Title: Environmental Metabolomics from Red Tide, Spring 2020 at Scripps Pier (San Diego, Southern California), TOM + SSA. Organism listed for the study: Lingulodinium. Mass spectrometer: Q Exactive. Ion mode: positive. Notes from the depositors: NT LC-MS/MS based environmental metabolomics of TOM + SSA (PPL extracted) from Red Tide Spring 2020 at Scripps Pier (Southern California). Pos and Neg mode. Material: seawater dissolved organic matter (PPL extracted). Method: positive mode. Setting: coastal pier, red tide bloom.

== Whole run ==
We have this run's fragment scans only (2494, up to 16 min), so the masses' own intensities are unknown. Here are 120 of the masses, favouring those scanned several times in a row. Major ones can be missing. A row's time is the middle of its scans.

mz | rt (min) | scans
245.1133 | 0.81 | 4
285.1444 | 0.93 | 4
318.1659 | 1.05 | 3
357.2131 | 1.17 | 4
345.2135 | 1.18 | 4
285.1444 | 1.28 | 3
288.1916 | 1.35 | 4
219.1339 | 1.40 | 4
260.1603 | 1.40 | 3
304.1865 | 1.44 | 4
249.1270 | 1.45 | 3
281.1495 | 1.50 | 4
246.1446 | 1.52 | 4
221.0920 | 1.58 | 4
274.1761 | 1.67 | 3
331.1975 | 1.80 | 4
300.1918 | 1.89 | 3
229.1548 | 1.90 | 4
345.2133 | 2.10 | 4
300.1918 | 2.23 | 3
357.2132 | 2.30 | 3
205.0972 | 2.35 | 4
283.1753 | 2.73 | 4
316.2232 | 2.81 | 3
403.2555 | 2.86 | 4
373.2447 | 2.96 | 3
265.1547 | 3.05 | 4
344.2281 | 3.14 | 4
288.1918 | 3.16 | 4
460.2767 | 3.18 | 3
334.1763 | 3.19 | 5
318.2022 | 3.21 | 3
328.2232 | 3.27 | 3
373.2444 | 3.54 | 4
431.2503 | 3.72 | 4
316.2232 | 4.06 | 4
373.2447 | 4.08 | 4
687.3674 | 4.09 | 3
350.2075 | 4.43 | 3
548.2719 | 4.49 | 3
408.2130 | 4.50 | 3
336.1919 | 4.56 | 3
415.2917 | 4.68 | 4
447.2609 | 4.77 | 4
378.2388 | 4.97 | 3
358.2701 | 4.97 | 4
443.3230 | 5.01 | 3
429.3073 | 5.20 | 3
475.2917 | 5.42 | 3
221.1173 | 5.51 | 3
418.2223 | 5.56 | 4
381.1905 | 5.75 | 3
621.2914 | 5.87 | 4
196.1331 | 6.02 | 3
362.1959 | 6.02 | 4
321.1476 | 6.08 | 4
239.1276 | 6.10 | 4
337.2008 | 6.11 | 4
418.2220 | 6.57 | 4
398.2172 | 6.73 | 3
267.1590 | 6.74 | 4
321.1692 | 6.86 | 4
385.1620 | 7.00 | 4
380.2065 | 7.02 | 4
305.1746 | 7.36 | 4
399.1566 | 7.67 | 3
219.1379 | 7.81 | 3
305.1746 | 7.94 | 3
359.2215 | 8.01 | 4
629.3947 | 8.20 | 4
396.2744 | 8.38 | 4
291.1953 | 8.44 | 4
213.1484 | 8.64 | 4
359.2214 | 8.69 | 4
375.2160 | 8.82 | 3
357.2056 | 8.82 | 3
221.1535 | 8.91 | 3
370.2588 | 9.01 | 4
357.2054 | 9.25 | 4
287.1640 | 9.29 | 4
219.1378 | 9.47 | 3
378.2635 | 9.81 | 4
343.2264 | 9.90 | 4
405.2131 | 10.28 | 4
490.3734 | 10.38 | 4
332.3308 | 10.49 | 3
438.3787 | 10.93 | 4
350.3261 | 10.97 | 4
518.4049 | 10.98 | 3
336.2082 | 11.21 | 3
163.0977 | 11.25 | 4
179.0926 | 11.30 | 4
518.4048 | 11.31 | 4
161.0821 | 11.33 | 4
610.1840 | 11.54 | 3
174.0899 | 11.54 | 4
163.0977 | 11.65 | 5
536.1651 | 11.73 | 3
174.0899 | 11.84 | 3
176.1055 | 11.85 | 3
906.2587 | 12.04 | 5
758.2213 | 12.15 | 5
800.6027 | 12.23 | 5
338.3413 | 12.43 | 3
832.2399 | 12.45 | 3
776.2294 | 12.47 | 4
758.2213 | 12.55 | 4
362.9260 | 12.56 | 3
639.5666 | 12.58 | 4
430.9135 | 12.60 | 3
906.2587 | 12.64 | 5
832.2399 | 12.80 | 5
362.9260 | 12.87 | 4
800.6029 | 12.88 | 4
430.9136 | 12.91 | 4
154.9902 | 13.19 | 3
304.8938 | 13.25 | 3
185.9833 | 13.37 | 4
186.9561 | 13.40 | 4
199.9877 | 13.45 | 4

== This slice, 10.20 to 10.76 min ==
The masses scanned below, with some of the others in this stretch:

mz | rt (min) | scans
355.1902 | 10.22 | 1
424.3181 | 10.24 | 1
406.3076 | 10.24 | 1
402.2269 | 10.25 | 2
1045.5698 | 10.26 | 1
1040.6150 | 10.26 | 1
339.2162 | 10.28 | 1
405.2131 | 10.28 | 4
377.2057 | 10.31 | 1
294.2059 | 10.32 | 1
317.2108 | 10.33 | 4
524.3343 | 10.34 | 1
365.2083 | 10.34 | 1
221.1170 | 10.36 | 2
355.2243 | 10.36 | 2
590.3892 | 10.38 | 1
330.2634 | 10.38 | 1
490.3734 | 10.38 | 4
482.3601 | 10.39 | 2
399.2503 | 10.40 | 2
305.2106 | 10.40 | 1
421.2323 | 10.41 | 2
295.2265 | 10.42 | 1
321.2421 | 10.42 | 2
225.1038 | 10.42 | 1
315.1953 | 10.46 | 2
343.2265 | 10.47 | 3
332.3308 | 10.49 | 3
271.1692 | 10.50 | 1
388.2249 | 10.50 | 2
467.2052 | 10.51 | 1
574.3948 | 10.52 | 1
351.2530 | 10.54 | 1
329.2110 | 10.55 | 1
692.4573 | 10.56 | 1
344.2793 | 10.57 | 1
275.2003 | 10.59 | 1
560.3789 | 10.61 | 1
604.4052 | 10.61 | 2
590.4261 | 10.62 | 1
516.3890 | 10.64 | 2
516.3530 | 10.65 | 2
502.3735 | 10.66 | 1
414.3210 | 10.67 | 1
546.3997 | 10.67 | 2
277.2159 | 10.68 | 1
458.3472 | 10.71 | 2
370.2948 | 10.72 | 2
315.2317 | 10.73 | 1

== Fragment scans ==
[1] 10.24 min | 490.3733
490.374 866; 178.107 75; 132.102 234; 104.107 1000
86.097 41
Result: [M+H]+ of C26H51NO7; probably LDGCC 16:0, CCCCCCCCCCCCCCCC(=O)OCC(O)COC(OCC[N+](C)(C)C)C(=O)[O-] or a near isomer. Confidence 0.84.
Fragment ions:
86.097 = C5H12N+
104.107 = C5H14NO+
132.102 = C6H14NO2+
178.107 = C7H16NO4+
490.374 = C26H52NO7+ (precursor)

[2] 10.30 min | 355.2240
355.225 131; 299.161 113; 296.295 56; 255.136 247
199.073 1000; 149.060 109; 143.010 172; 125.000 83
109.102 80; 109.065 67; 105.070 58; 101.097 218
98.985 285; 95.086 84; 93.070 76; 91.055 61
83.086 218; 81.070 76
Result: C16H36O6P+; most likely C16H35O6P as [M+H]+. No structure assigned. Confidence 0.88.
Fragment ions:
81.070 = C6H9+
83.086 = C6H11+
91.055 = C7H7+
93.070 = C7H9+
95.086 = C7H11+
98.985 = H4O4P+
101.097 = C6H13O+
105.070 = C8H9+
109.065 = C7H9O+
109.102 = C8H13+
125.000 = C2H6O4P+
143.010 = C2H8O5P+
149.060 = C9H9O2+
199.073 = C6H16O5P+
255.136 = C10H24O5P+
299.161 = C12H28O6P+ loss of C4H8
355.225 = C16H36O6P+ (precursor)
Structure candidates for C16H35O6P [M+H]+, most likely first:
21% CCCCOCCOP(=O)(OCCCC)OCCOCCCC (in silico)
79% something else

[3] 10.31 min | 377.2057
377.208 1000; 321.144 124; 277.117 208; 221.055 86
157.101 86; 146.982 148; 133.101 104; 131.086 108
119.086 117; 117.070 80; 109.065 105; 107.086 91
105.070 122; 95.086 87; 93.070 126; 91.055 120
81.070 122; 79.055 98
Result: Comes out with scan 2, and together they fit one molecule, C16H35O6P, as [M+H]+ there and [M+Na]+ here. The ion is then C16H35NaO6P+.
Fragment ions:
79.055 = C6H7+
81.070 = C6H9+
91.055 = C7H7+
93.070 = C7H9+
95.086 = C7H11+
105.070 = C8H9+
107.086 = C8H11+
109.065 = C7H9O+
117.070 = C9H9+
119.086 = C9H11+
131.086 = C10H11+
133.101 = C10H13+
146.982 = C2H5NaO4P+
157.101 = C12H13+
221.055 = C6H15NaO5P+
277.117 = C10H23NaO5P+
321.144 = C12H27NaO6P+ loss of C4H8
377.208 = C16H35NaO6P+ (precursor)

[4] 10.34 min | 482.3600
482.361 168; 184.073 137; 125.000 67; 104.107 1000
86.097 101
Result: Probably LPC O-16:0, C24H52NO6P, as [M+H]+. Confidence 0.84.
Fragment ions:
86.097 = C5H12N+
104.107 = C5H14NO+
125.000 = C2H6O4P+
184.073 = C5H15NO4P+
482.361 = C24H53NO6P+ (precursor)

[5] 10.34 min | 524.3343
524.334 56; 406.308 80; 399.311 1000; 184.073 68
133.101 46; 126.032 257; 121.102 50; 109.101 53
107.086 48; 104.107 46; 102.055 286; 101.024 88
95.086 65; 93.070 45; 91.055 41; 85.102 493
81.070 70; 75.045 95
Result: Best ion formula, uncertain: C25H51NO8P+. Confidence 0.60.
Fragment ions:
75.045 = C3H7O2+
81.070 = C6H9+
85.102 = C6H13+
91.055 = C7H7+
93.070 = C7H9+
95.086 = C7H11+
101.024 = C4H5O3+
102.055 = C4H8NO2+
104.107 = C5H14NO+
107.086 = C8H11+
109.101 = C8H13+
121.102 = C9H13+
126.032 = C2H9NO3P+
133.101 = C10H13+
184.073 = C5H15NO4P+
399.311 = C23H43O5+
406.308 = C21H45NO4P+
524.334 = C25H51NO8P+ (precursor)

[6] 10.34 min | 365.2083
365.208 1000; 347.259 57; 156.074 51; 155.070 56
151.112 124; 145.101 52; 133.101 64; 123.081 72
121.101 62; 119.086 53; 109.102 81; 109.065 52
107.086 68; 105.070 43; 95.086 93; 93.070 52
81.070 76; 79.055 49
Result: C22H30NaO3+; most likely C22H30O3 as [M+Na]+. No structure assigned. This ion alone may not settle the call. Confidence 0.84.
Fragment ions:
79.055 = C6H7+
81.070 = C6H9+
93.070 = C7H9+
95.086 = C7H11+
105.070 = C8H9+
107.086 = C8H11+
109.065 = C7H9O+
109.102 = C8H13+
119.086 = C9H11+
121.101 = C9H13+
123.081 = C8H11O+
133.101 = C10H13+
145.101 = C11H13+
151.112 = C10H15O+
155.070 = C8H11O3+
365.208 = C22H30NaO3+ (precursor)

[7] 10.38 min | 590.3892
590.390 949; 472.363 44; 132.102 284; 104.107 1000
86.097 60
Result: Ranked ion formulas (unconfirmed): C30H56NO10+ 0.80. If C30H56NO10+: fragments: 472.363 C26H50NO6+, 132.102 C6H14NO2+, 104.107 C5H14NO+, 86.097 C5H12N+.

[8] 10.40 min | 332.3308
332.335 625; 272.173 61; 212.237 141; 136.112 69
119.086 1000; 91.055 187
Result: Ranked ion formulas (unconfirmed): C23H42N+ 0.85. If C23H42N+: fragments: 212.237 C14H30N+, 136.112 C9H14N+, 119.086 C9H11+, 91.055 C7H7+.

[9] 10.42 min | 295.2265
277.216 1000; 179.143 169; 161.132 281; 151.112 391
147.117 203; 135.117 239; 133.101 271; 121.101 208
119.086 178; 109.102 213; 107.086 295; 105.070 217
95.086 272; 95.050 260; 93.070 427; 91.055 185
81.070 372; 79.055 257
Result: A weak lead: FA 18:3;O, C18H30O3, [M+H]+. Confidence 0.55.
Fragment ions:
79.055 = C6H7+
81.070 = C6H9+
91.055 = C7H7+
93.070 = C7H9+
95.050 = C6H7O+
95.086 = C7H11+
105.070 = C8H9+
107.086 = C8H11+
109.102 = C8H13+
119.086 = C9H11+
121.101 = C9H13+
133.101 = C10H13+
135.117 = C10H15+
147.117 = C11H15+
151.112 = C10H15O+
161.132 = C12H17+
179.143 = C12H19O+
277.216 = C18H29O2+ loss of H2O

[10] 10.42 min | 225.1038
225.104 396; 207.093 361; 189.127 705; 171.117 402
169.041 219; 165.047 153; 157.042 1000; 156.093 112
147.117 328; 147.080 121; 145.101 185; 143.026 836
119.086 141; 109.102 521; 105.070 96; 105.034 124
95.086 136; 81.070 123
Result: C13H18ClO+; most likely C13H17ClO as [M+H]+. No structure assigned. Confidence 0.88.
Fragment ions:
81.070 = C6H9+
95.086 = C7H11+
105.034 = C7H5O+
105.070 = C8H9+
109.102 = C8H13+
119.086 = C9H11+
143.026 = C7H8ClO+ loss of C6H10
145.101 = C11H13+ loss of C2H5ClO
147.080 = C10H11O+ loss of C3H7Cl
147.117 = C11H15+ loss of C2H3ClO
157.042 = C8H10ClO+ loss of C5H8
165.047 = C10H10Cl+ loss of C3H8O
169.041 = C9H10ClO+ loss of C4H8
171.117 = C13H15+
189.127 = C13H17O+ loss of HCl
207.093 = C13H16Cl+ loss of H2O
225.104 = C13H18ClO+ (precursor)

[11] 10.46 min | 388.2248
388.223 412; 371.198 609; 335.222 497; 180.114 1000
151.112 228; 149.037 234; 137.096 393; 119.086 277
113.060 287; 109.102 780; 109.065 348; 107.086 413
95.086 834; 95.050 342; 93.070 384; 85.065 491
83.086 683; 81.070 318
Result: Neutral losses: NH3 to 371.198. Fragments with one fitting formula: 151.112 C10H15O+, 137.096 C9H13O+, 119.086 C9H11+, 113.060 C6H9O2+, 109.102 C8H13+, 109.065 C7H9O+, 107.086 C8H11+, 95.086 C7H11+, 95.050 C6H7O+, 93.070 C7H9+, 85.065 C5H9O+, 83.086 C6H11+, 81.070 C6H9+. Ranked ion formulas (unconfirmed): C19H35NO5P+ 0.11.

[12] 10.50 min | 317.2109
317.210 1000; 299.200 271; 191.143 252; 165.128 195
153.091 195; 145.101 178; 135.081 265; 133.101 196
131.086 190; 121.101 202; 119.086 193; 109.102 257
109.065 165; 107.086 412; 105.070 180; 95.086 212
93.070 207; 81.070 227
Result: Formula C20H28O3, ion [M+H]+. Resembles 7-ethenyl-1,4a,7-trimethyl-6-oxo-2,3,4,8,8a,9,10,10a-octahydrophenanthrene-1-carboxylic acid (C=CC1(C)CC2CCC3C(C)(C(=O)O)CCCC3(C)C2=CC1=O) but not peak for peak; possibly an isomer. The isomer C=CC1(C)CC2=C(CC1=O)C1(C)CCCC(C)(C(=O)O)C1CC2 fits about as well.
Fragment ions:
81.070 = C6H9+
93.070 = C7H9+
95.086 = C7H11+
105.070 = C8H9+
107.086 = C8H11+
109.065 = C7H9O+
109.102 = C8H13+
119.086 = C9H11+
121.101 = C9H13+
131.086 = C10H11+
133.101 = C10H13+
135.081 = C9H11O+
145.101 = C11H13+
317.210 = C20H29O3+ (precursor)

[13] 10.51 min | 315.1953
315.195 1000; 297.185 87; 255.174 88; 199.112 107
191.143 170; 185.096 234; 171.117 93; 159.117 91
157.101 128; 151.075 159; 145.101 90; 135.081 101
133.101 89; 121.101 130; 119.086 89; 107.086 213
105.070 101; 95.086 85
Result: Composition C20H27O3+; not identified further. Confidence 1.00.
Fragment ions:
95.086 = C7H11+
105.070 = C8H9+
107.086 = C8H11+
119.086 = C9H11+
121.101 = C9H13+
133.101 = C10H13+
135.081 = C9H11O+
145.101 = C11H13+
151.075 = C9H11O2+
157.101 = C12H13+
159.117 = C12H15+
171.117 = C13H15+
185.096 = C13H13O+
191.143 = C13H19O+
199.112 = C14H15O+
255.174 = C18H23O+ loss of C2H4O2
297.185 = C20H25O2+ loss of H2O
315.195 = C20H27O3+ (precursor)
Structure candidates for C20H26O3 [M+H]+, most likely first:
25% 4-Oxoretinoic acid, CC(C=CC1=C(C)C(=O)CCC1(C)C)=CC=CC(C)=CC(=O)O
75% something else

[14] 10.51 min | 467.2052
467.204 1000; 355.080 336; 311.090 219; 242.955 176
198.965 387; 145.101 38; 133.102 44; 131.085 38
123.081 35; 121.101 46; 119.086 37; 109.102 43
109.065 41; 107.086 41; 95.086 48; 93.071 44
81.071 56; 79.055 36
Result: Fragments with one fitting formula: 145.101 C11H13+, 133.102 C10H13+, 131.085 C10H11+, 123.081 C8H11O+, 121.101 C9H13+, 119.086 C9H11+, 109.102 C8H13+, 109.065 C7H9O+, 107.086 C8H11+, 95.086 C7H11+, 93.071 C7H9+, 81.071 C6H9+, 79.055 C6H7+.

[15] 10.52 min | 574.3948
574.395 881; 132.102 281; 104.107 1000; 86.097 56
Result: Ranked ion formulas (unconfirmed): C30H56NO9+ 0.80. If C30H56NO9+: assigned product ions: 132.102 C6H14NO2+, 104.107 C5H14NO+, 86.097 C5H12N+.

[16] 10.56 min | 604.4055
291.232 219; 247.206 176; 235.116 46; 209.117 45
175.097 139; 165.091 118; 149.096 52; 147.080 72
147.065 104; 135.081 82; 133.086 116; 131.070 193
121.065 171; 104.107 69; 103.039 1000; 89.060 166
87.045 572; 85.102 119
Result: Composition C31H58NO10+; not identified further. Confidence 1.00.
Fragment ions:
85.102 = C6H13+
87.045 = C4H7O2+
89.060 = C4H9O2+
103.039 = C4H7O3+
121.065 = C8H9O+
131.070 = C6H11O3+
133.086 = C6H13O3+
135.081 = C9H11O+
147.065 = C6H11O4+
147.080 = C10H11O+
149.096 = C10H13O+
165.091 = C10H13O2+
175.097 = C8H15O4+
209.117 = C12H17O3+
247.206 = C17H27O+
291.232 = C19H31O2+

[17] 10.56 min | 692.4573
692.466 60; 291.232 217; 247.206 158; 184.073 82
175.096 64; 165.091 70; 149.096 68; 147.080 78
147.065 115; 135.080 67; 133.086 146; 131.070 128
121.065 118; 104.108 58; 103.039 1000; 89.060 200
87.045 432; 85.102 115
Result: Tentatively CCCCCCCCCc1ccc(OCCOCCOCCOCCOCCOCCOCCOCCOCCOCC(=O)O)cc1 or a related isomer (C35H62O12, [M+NH4]+). Confidence 0.52.
Fragment ions:
85.102 = C6H13+
87.045 = C4H7O2+
89.060 = C4H9O2+
103.039 = C4H7O3+
121.065 = C8H9O+
131.070 = C6H11O3+
133.086 = C6H13O3+
135.080 = C9H11O+
147.065 = C6H11O4+
147.080 = C10H11O+
149.096 = C10H13O+
165.091 = C10H13O2+
175.096 = C8H15O4+
247.206 = C17H27O+
291.232 = C19H31O2+
692.466 = C35H66NO12+ (precursor)
Structure candidates for C35H62O12 [M+NH4]+, most likely first:
27% CCCCCCCCCc1ccc(OCCOCCOCCOCCOCCOCCOCCOCCOCCOCC(=O)O)cc1
3% CCC(C)CCC(CC)c1ccc(OCCOCCOCCOCCOCCOCCOCCOCCOCCOCC(=O)O)cc1
70% something else

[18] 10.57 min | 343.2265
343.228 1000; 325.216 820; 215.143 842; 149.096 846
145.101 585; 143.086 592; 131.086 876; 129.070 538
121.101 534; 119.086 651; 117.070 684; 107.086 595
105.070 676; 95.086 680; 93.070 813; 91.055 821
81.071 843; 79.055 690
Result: Composition C22H31O3+; not identified further. Confidence 1.00.
Fragment ions:
79.055 = C6H7+
81.071 = C6H9+
91.055 = C7H7+
93.070 = C7H9+
95.086 = C7H11+
105.070 = C8H9+
107.086 = C8H11+
117.070 = C9H9+
119.086 = C9H11+
121.101 = C9H13+
129.070 = C10H9+
131.086 = C10H11+
143.086 = C11H11+
145.101 = C11H13+
149.096 = C10H13O+
215.143 = C15H19O+
325.216 = C22H29O2+ loss of H2O
343.228 = C22H31O3+ (precursor)

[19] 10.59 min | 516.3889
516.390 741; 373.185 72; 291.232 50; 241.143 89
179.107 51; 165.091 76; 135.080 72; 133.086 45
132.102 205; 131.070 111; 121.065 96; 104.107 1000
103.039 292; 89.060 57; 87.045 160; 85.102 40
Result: [M+H]+ of C28H53NO7; probably LDGCC 18:1, CCCCCCCCC=CCCCCCCCC(=O)OCC(O)COC(OCC[N+](C)(C)C)C(=O)[O-] or a near isomer. Confidence 0.76.
Fragment ions:
85.102 = C6H13+
87.045 = C4H7O2+
103.039 = C4H7O3+
104.107 = C5H14NO+
121.065 = C8H9O+
131.070 = C6H11O3+
132.102 = C6H14NO2+
135.080 = C9H11O+
165.091 = C10H13O2+
179.107 = C11H15O2+
241.143 = C13H21O4+
516.390 = C28H54NO7+ (precursor)
Structure candidates for C28H53NO7 [M+H]+, most likely first:
18% LDGCC 18:1, CCCCCCCCC=CCCCCCCCC(=O)OCC(O)COC(OCC[N+](C)(C)C)C(=O)[O-]
82% something else

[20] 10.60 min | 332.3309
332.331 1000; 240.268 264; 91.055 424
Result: Benzyl-dimethyl-tetradecylammonium, CCCCCCCCCCCCCC[N+](C)(C)Cc1ccccc1 or a close isomer (C23H42N, [M]+). Confidence 0.98. Class: Benzene and substituted derivatives.
Fragment ions:
91.055 = C7H7+
240.268 = C16H34N+ loss of C7H8
332.331 = C23H42N+ (precursor)
Structure candidates for C23H42N [M]+, most likely first:
49% Benzyl-dimethyl-tetradecylammonium, CCCCCCCCCCCCCC[N+](C)(C)Cc1ccccc1
51% something else

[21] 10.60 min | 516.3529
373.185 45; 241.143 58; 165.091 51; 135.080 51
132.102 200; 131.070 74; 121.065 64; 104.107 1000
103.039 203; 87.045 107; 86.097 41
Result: Best ion formula, uncertain: C27H50NO8+. Confidence 0.78.
Fragment ions:
87.045 = C4H7O2+
103.039 = C4H7O3+
121.065 = C8H9O+
131.070 = C6H11O3+
135.080 = C9H11O+
165.091 = C10H13O2+
241.143 = C13H21O4+
373.185 = C18H29O8+

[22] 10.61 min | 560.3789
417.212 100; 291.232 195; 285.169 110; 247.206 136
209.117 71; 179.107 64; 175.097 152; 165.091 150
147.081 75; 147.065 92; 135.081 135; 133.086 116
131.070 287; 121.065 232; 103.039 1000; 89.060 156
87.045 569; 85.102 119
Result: Tentatively CCCCCCCCCc1ccc(OCCOCCOCCOCCOCCOCCOCC(=O)O)cc1 or a related isomer (C29H50O9, [M+NH4]+). Confidence 0.52.
Fragment ions:
85.102 = C6H13+
87.045 = C4H7O2+
89.060 = C4H9O2+
103.039 = C4H7O3+
121.065 = C8H9O+
131.070 = C6H11O3+
133.086 = C6H13O3+
135.081 = C9H11O+
147.065 = C6H11O4+
147.081 = C10H11O+
165.091 = C10H13O2+
175.097 = C8H15O4+
179.107 = C11H15O2+
209.117 = C12H17O3+
247.206 = C17H27O+
285.169 = C15H25O5+
291.232 = C19H31O2+
417.212 = C20H33O9+
Structure candidates for C29H50O9 [M+NH4]+, most likely first:
36% CCCCCCCCCc1ccc(OCCOCCOCCOCCOCCOCCOCC(=O)O)cc1
8% CCC(C)CCC(CC)c1ccc(OCCOCCOCCOCCOCCOCCOCC(=O)O)cc1
56% something else

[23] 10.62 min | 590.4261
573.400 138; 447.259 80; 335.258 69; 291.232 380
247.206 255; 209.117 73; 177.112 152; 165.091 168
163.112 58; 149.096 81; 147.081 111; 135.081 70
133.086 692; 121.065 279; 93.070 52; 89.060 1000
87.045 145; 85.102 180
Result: Tentatively CCCCCCCCCc1ccc(OCCOCCOCCOCCOCCOCCOCCOCCO)cc1 or a related isomer (C31H56O9, [M+NH4]+). Confidence 0.52.
Fragment ions:
85.102 = C6H13+
87.045 = C4H7O2+
93.070 = C7H9+
121.065 = C8H9O+
135.081 = C9H11O+
147.081 = C10H11O+
149.096 = C10H13O+
163.112 = C11H15O+
165.091 = C10H13O2+
209.117 = C12H17O3+
247.206 = C17H27O+
291.232 = C19H31O2+
447.259 = C22H39O9+
573.400 = C31H57O9+ loss of NH3
Structure candidates for C31H56O9 [M+NH4]+, most likely first:
30% CCCCCCCCCc1ccc(OCCOCCOCCOCCOCCOCCOCCOCCO)cc1
20% CCCCCCC(C)(C)c1ccc(OCCOCCOCCOCCOCCOCCOCCOCCO)cc1
50% something else

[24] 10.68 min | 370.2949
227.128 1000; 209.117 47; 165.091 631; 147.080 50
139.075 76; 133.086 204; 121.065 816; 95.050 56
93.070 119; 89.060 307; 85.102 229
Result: C21H40NO4+; most likely C21H36O4 as [M+NH4]+. No structure assigned. Confidence 0.99.
Fragment ions:
85.102 = C6H13+
93.070 = C7H9+
95.050 = C6H7O+
121.065 = C8H9O+
139.075 = C8H11O2+
147.080 = C10H11O+
165.091 = C10H13O2+
227.128 = C12H19O4+
Structure candidates for C21H36O4 [M+NH4]+, most likely first:
29% CCCCCCC(C)(C)c1ccc(OCCOCCOCCO)cc1
71% something else

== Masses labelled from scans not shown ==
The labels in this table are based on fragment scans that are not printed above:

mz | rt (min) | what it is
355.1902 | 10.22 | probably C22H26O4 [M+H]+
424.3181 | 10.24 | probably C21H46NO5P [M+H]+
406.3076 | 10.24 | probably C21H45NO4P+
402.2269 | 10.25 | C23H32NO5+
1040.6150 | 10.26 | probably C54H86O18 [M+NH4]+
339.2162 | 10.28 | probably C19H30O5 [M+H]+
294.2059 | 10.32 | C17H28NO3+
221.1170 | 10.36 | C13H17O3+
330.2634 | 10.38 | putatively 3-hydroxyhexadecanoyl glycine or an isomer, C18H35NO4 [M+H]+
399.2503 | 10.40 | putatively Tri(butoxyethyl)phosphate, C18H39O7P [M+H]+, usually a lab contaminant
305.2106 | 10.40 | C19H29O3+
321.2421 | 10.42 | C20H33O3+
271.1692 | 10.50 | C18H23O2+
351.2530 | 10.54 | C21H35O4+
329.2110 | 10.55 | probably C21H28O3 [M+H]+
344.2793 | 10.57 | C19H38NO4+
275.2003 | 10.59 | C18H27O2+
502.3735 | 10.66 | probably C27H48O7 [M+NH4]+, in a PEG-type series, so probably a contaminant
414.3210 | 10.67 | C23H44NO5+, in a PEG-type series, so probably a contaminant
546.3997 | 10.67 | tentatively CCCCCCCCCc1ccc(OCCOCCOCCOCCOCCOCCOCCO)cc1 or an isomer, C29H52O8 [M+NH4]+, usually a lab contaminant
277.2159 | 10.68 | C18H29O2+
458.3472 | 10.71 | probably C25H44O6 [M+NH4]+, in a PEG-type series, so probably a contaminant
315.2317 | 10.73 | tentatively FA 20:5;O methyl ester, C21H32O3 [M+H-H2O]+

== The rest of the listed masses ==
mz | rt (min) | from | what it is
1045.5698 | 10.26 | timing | probably [M+Na]+ of the molecule that gives 1040.6150 (C54H86O18)
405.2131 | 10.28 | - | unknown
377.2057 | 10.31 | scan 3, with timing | probably [M+Na]+ of the molecule that gives 355.2243 (C16H35O6P)
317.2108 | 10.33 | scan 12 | tentatively 7-ethenyl-1,4a,7-trimethyl-6-oxo-2,3,4,8,8a,9,10,10a-octahydrophenanthrene-1-carboxylic acid or an isomer, C20H28O3 [M+H]+
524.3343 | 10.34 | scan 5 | tentatively C25H51NO8P+
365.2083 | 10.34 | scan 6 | probably C22H30O3 [M+Na]+
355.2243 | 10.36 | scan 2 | probably C16H35O6P [M+H]+
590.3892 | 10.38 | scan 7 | unknown
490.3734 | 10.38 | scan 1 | likely LDGCC 16:0 or an isomer, C26H51NO7 [M+H]+
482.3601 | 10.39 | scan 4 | likely LPC O-16:0, C24H52NO6P [M+H]+
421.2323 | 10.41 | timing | probably [M+Na]+ of the molecule that gives 399.2503 (putatively Tri(butoxyethyl)phosphate), usually a lab contaminant
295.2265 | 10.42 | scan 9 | tentatively FA 18:3;O, C18H30O3 [M+H]+
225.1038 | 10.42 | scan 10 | probably C13H17ClO [M+H]+
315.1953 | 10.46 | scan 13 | C20H27O3+
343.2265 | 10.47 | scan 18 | C22H31O3+
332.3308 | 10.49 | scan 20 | Benzyl-dimethyl-tetradecylammonium or an isomer, C23H42N [M]+, usually a lab contaminant
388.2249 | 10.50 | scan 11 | unknown
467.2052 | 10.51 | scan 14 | unknown
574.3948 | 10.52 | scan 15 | unknown
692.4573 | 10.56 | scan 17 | tentatively CCCCCCCCCc1ccc(OCCOCCOCCOCCOCCOCCOCCOCCOCCOCC(=O)O)cc1 or an isomer, C35H62O12 [M+NH4]+, usually a lab contaminant
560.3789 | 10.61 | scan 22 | tentatively CCCCCCCCCc1ccc(OCCOCCOCCOCCOCCOCCOCC(=O)O)cc1 or an isomer, C29H50O9 [M+NH4]+, usually a lab contaminant
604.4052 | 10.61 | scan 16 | C31H58NO10+
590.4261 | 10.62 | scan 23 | tentatively CCCCCCCCCc1ccc(OCCOCCOCCOCCOCCOCCOCCOCCO)cc1 or an isomer, C31H56O9 [M+NH4]+, usually a lab contaminant
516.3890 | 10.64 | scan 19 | likely LDGCC 18:1 or an isomer, C28H53NO7 [M+H]+
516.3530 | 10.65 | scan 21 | tentatively C27H50NO8+
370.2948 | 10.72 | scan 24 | probably C21H36O4 [M+NH4]+, in a PEG-type series, so probably a contaminant

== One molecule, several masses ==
- At 10.26 min, 2 masses probably come from one molecule, C54H86O18: 1040.6150 [M+NH4]+ and 1045.5698 [M+Na]+.
- At 10.36 min, 2 masses probably come from one molecule, C16H35O6P: 355.2243 [M+H]+ and 377.2057 [M+Na]+.
- At 10.40 min, 2 masses probably come from one molecule, putatively Tri(butoxyethyl)phosphate (C18H39O7P), usually a lab contaminant: 399.2503 [M+H]+ and 421.2323 [M+Na]+.